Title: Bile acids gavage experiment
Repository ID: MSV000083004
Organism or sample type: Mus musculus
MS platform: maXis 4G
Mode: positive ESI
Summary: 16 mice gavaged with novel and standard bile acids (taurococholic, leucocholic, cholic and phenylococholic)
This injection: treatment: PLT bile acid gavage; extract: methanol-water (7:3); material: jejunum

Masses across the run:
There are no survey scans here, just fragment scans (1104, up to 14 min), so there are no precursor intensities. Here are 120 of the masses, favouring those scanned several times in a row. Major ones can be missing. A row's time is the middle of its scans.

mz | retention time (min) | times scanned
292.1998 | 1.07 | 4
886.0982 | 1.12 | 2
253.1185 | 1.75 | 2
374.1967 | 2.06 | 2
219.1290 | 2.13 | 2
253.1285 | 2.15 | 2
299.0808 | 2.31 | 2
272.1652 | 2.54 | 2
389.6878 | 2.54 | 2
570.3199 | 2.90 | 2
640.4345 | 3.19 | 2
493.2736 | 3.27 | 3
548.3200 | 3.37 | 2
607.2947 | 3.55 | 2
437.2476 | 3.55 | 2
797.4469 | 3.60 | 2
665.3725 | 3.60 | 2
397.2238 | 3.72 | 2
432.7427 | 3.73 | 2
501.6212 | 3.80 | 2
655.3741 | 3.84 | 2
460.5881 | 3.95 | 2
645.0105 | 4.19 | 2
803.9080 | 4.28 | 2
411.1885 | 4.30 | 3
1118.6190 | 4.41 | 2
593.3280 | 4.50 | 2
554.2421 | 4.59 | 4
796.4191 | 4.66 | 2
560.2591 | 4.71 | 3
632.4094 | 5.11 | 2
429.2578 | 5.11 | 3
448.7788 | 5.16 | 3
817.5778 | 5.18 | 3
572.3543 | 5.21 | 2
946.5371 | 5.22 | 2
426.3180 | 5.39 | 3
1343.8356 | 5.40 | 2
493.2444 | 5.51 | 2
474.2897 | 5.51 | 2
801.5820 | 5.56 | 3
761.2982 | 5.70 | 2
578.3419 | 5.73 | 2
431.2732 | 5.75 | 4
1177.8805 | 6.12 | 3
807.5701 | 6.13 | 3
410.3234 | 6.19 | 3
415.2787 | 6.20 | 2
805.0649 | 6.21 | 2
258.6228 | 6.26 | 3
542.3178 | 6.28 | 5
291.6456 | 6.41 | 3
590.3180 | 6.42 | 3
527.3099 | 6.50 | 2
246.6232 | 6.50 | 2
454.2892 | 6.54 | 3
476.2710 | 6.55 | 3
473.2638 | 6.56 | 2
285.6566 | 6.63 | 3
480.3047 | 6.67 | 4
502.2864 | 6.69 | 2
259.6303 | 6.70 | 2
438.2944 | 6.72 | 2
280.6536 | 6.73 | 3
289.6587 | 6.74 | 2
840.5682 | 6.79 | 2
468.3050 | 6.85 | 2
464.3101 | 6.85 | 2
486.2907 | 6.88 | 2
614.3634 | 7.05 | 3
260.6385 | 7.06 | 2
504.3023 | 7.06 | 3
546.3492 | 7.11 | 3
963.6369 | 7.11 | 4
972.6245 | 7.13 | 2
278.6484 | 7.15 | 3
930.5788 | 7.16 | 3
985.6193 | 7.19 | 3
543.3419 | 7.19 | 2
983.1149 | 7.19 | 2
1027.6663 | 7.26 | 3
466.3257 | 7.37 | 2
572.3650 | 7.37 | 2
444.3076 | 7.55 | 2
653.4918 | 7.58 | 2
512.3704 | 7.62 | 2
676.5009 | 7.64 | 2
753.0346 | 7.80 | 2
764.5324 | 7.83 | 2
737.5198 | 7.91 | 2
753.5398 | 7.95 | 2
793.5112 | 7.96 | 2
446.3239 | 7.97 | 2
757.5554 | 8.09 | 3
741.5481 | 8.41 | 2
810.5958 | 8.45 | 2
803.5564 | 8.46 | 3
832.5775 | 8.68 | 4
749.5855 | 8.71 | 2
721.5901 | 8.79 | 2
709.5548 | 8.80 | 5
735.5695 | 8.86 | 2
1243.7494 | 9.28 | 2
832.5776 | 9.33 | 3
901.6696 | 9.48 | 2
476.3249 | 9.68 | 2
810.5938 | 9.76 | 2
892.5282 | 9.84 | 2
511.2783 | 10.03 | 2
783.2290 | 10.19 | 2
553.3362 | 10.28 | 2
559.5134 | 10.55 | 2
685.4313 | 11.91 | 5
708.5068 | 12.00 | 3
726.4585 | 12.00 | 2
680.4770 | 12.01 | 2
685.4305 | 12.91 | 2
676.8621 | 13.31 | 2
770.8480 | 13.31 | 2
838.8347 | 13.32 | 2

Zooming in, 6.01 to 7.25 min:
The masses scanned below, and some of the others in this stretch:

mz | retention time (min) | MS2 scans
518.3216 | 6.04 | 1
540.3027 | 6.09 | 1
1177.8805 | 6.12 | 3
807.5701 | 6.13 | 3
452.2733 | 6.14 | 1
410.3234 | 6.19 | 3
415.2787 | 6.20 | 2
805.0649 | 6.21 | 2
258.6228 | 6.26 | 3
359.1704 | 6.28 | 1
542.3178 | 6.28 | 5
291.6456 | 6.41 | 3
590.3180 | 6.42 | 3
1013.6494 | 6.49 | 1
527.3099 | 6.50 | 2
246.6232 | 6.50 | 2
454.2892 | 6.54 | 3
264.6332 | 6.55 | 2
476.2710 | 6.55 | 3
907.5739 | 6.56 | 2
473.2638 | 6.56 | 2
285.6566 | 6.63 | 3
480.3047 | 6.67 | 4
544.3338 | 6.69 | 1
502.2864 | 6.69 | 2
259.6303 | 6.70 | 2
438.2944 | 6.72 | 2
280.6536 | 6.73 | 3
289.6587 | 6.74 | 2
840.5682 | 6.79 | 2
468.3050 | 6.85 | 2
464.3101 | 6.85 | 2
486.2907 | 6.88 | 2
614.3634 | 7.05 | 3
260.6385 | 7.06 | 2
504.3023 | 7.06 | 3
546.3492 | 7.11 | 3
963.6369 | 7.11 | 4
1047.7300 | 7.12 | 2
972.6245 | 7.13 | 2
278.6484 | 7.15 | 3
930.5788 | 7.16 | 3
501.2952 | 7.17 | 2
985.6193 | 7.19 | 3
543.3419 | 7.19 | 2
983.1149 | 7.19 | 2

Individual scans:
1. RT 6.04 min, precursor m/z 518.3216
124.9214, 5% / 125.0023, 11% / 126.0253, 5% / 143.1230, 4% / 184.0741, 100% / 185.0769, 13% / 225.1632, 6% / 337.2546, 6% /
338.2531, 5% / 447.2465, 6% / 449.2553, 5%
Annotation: Composition C26H49NO7P+; not identified further. Likely class: Glycerophospholipids.
Assigned peaks:
- 184.0741 = C5H15NO4P+
- 225.1632 = C10H26O3P+
- 337.2546 = C24H33O+

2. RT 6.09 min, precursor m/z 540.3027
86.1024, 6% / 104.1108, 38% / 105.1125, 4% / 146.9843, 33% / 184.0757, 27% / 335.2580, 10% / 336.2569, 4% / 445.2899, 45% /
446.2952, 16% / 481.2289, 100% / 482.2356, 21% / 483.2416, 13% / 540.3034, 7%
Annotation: Tentative composition C26H48NNaO7P+.

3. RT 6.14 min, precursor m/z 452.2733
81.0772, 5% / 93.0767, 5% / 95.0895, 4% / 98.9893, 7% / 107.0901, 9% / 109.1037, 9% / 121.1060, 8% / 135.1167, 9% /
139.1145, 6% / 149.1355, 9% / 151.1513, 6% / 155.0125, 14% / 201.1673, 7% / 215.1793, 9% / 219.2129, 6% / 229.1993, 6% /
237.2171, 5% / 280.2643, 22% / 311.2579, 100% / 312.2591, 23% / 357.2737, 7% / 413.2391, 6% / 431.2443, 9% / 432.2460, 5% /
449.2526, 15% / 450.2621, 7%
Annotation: Lipid: LPE 16:1 (C21H42NO7P, [M+H]+). The chain is known only by its carbons and double bonds.
Assigned peaks:
- 135.1167 = C10H15+
- 280.2643 = C18H34NO+ loss of C3H9O6P

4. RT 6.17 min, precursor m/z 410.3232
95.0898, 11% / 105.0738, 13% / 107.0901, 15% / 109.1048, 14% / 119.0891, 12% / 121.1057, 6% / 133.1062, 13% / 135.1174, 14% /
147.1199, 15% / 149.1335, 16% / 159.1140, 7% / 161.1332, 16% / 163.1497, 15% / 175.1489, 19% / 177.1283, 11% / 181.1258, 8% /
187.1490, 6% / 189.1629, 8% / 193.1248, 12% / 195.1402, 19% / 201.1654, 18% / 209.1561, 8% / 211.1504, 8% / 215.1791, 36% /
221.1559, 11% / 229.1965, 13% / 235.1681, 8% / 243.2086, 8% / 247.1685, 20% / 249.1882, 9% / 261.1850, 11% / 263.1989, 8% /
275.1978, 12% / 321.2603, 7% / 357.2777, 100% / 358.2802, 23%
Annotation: Composition C24H44NO4+; not identified further.

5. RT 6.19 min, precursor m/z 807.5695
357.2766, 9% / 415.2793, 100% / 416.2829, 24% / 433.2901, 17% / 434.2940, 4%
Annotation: Composition C48H80NaO8+; not identified further. A better scan would help confirm this.

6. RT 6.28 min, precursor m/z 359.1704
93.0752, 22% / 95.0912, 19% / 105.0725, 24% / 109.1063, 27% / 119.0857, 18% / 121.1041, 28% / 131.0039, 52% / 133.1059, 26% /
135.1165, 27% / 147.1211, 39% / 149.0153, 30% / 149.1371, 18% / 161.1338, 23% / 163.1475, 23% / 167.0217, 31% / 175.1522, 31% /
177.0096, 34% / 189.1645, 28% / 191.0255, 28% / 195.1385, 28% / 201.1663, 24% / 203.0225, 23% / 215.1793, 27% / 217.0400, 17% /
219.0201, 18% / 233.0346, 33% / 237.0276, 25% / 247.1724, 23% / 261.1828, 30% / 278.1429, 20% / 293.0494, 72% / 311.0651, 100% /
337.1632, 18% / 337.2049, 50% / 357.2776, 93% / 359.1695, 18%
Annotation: Low-mass fragments fit 161.1338 C12H17+, 119.0857 C9H11+.

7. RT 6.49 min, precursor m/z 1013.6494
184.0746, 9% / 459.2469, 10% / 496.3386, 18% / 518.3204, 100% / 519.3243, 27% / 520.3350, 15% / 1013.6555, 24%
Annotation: Composition C48H100N2NaO14P2+; not identified further. Likely class: Glycerophospholipids.

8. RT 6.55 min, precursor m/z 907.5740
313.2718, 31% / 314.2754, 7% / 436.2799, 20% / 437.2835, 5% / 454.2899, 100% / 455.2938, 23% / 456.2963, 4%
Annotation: Composition C42H89N2O14P2+; not identified further. Likely class: Glycerophospholipids.

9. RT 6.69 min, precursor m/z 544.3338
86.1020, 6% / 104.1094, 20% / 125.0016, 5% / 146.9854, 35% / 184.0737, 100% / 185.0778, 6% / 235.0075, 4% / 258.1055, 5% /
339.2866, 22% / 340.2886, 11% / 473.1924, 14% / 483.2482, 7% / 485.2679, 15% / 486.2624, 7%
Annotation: Composition C26H52NNaO7P+; not identified further. Likely class: Glycerophospholipids.
Assigned peaks:
- 146.9854 = C4H4O4P+
- 485.2679 = C23H43NaO7P+ loss of C3H9N
- 486.2624 = C22H42NNaO7P+ loss of C4H10

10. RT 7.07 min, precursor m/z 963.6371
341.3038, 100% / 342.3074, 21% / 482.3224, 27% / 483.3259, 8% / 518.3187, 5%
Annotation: Tentative composition C46H97N2O14P2+.

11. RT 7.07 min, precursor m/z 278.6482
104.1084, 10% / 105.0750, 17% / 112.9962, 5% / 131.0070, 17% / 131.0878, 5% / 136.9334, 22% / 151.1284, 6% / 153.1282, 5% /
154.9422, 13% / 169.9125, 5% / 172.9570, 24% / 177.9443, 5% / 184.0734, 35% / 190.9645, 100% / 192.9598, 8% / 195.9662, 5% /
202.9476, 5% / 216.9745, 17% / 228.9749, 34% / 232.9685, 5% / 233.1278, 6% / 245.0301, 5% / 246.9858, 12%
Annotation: Reads as inorganic or metal-containing ion. A better scan would help confirm this.

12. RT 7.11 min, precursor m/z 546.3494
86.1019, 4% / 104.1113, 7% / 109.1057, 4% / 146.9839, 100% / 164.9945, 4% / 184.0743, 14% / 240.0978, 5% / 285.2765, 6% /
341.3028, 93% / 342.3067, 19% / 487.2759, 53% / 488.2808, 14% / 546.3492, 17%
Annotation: Composition C26H54NNaO7P+; not identified further. A better scan would help confirm this.

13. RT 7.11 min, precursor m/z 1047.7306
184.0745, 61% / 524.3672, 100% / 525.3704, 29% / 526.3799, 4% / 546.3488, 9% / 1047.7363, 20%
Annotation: Composition C52H109N2O14P2+; not identified further. Much of the strong signal is not assigned to this ion.

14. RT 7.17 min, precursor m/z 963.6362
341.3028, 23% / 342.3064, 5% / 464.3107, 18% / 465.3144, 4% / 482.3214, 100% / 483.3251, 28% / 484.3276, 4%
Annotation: Composition C46H97N2O14P2+; not identified further. Likely class: Glycerophospholipids.

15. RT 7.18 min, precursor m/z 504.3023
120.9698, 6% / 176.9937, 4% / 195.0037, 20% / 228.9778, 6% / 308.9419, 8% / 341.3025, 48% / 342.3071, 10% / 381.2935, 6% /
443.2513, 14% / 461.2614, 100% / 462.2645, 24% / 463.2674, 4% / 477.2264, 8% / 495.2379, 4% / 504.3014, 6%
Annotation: Composition C23H48NNaO7P+; not identified further. A better scan would help confirm this.

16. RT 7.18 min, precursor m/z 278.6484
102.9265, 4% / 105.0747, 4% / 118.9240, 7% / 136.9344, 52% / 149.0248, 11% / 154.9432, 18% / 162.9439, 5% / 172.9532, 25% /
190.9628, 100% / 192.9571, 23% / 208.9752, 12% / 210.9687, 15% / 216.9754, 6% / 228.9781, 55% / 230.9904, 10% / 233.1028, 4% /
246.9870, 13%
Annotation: Reads as inorganic or metal-containing ion.

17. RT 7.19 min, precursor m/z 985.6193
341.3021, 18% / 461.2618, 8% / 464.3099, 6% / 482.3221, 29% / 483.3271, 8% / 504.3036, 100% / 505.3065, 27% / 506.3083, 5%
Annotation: Tentative composition C46H96N2NaO14P2+.

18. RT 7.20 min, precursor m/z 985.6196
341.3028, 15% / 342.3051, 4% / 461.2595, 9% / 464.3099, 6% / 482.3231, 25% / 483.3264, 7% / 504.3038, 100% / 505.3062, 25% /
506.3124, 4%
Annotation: Tentative composition C46H96N2NaO14P2+.

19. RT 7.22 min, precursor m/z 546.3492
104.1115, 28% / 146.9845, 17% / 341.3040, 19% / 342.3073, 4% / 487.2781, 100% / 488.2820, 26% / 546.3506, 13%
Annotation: Tentative composition C28H53NO7P+. A better scan would help confirm this.

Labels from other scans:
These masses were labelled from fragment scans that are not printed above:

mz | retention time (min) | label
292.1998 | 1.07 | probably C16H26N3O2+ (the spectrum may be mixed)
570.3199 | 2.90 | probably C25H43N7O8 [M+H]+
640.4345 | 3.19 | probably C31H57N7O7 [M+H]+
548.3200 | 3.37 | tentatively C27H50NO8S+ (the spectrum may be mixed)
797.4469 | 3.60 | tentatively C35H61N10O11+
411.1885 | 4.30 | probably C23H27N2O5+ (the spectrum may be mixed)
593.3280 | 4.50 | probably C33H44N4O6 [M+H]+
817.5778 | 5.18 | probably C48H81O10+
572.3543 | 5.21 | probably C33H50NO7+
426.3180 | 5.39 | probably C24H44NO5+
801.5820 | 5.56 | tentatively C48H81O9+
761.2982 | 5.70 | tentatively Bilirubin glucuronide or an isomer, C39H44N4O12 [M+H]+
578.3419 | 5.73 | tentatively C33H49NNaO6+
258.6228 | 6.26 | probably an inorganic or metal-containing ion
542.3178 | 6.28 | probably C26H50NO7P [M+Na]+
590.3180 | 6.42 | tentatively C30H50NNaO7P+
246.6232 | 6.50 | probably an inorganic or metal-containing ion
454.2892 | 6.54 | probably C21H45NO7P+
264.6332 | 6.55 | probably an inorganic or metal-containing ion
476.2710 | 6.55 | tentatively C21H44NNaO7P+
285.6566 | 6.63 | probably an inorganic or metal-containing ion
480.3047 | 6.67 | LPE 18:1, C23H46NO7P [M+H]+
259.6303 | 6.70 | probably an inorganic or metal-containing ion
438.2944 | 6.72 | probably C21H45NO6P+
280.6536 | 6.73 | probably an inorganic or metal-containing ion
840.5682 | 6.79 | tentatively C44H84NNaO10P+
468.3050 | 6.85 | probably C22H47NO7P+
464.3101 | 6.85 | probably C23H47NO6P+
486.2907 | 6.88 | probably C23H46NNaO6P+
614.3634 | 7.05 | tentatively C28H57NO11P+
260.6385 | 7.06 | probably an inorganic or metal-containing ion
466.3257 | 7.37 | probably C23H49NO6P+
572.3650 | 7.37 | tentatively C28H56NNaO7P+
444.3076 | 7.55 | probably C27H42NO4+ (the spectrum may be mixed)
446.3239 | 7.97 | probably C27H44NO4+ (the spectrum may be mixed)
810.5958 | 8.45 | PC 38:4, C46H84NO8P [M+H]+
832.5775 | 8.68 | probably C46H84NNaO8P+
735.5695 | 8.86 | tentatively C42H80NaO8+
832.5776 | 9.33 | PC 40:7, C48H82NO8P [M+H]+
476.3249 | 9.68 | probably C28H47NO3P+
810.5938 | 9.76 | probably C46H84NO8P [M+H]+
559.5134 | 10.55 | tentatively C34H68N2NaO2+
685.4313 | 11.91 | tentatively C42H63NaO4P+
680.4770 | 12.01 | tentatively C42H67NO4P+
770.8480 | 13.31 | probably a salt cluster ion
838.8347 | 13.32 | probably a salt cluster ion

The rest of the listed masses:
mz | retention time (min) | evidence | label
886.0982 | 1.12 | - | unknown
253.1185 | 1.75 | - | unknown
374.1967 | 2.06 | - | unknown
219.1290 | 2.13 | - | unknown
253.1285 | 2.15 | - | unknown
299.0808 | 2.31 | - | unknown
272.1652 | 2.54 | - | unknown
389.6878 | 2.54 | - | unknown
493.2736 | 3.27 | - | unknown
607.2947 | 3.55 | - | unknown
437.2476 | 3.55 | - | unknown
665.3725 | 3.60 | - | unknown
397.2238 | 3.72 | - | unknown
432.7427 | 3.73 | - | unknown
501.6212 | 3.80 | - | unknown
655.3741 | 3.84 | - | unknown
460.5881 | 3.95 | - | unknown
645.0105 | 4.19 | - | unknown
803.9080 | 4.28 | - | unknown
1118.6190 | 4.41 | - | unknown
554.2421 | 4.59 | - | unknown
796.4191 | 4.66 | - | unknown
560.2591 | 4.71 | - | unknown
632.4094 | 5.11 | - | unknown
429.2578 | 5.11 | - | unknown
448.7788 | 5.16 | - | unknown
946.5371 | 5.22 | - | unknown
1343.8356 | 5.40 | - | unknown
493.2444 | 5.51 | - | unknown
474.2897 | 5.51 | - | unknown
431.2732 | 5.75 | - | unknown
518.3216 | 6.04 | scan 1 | C26H49NO7P+
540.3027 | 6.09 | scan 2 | tentatively C26H48NNaO7P+
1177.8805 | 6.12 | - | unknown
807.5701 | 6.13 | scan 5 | probably C48H80NaO8+
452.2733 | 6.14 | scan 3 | LPE 16:1, C21H42NO7P [M+H]+
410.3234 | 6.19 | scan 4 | probably C24H44NO4+
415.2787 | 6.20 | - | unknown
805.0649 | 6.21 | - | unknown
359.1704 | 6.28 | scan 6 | unknown
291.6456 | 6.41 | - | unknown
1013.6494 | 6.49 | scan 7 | C48H100N2NaO14P2+
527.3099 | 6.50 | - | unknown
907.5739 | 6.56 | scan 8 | C42H89N2O14P2+
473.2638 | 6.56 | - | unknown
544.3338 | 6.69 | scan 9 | C26H52NNaO7P+
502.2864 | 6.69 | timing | probably [M+Na]+ of the molecule that gives 480.3047 (LPE 18:1)
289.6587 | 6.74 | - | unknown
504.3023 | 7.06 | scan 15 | probably C23H48NNaO7P+
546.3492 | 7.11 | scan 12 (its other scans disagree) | probably C26H54NNaO7P+
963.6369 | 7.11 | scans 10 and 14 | tentatively C46H97N2O14P2+
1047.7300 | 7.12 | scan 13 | probably C52H109N2O14P2+ (the spectrum may be mixed)
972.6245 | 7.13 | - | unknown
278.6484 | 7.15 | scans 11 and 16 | probably an inorganic or metal-containing ion
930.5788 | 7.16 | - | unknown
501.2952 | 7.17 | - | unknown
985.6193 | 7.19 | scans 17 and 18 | tentatively C46H96N2NaO14P2+
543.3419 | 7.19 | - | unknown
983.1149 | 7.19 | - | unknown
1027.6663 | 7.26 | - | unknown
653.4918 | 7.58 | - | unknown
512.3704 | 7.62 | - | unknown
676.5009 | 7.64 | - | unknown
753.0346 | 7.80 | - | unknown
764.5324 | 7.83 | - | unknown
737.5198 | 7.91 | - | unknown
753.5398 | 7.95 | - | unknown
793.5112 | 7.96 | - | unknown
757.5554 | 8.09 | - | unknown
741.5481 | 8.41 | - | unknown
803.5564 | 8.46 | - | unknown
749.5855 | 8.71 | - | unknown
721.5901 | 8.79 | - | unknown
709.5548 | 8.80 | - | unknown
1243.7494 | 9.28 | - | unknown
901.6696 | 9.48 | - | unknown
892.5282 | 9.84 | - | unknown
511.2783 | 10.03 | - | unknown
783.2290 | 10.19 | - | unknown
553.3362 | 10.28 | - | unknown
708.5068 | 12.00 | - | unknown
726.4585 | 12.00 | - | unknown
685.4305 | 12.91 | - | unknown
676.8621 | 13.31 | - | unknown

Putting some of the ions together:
- At 6.67 min, 2 masses probably come from one molecule, LPE 18:1 (C23H46NO7P): 480.3047 [M+H]+ and 502.2864 [M+Na]+.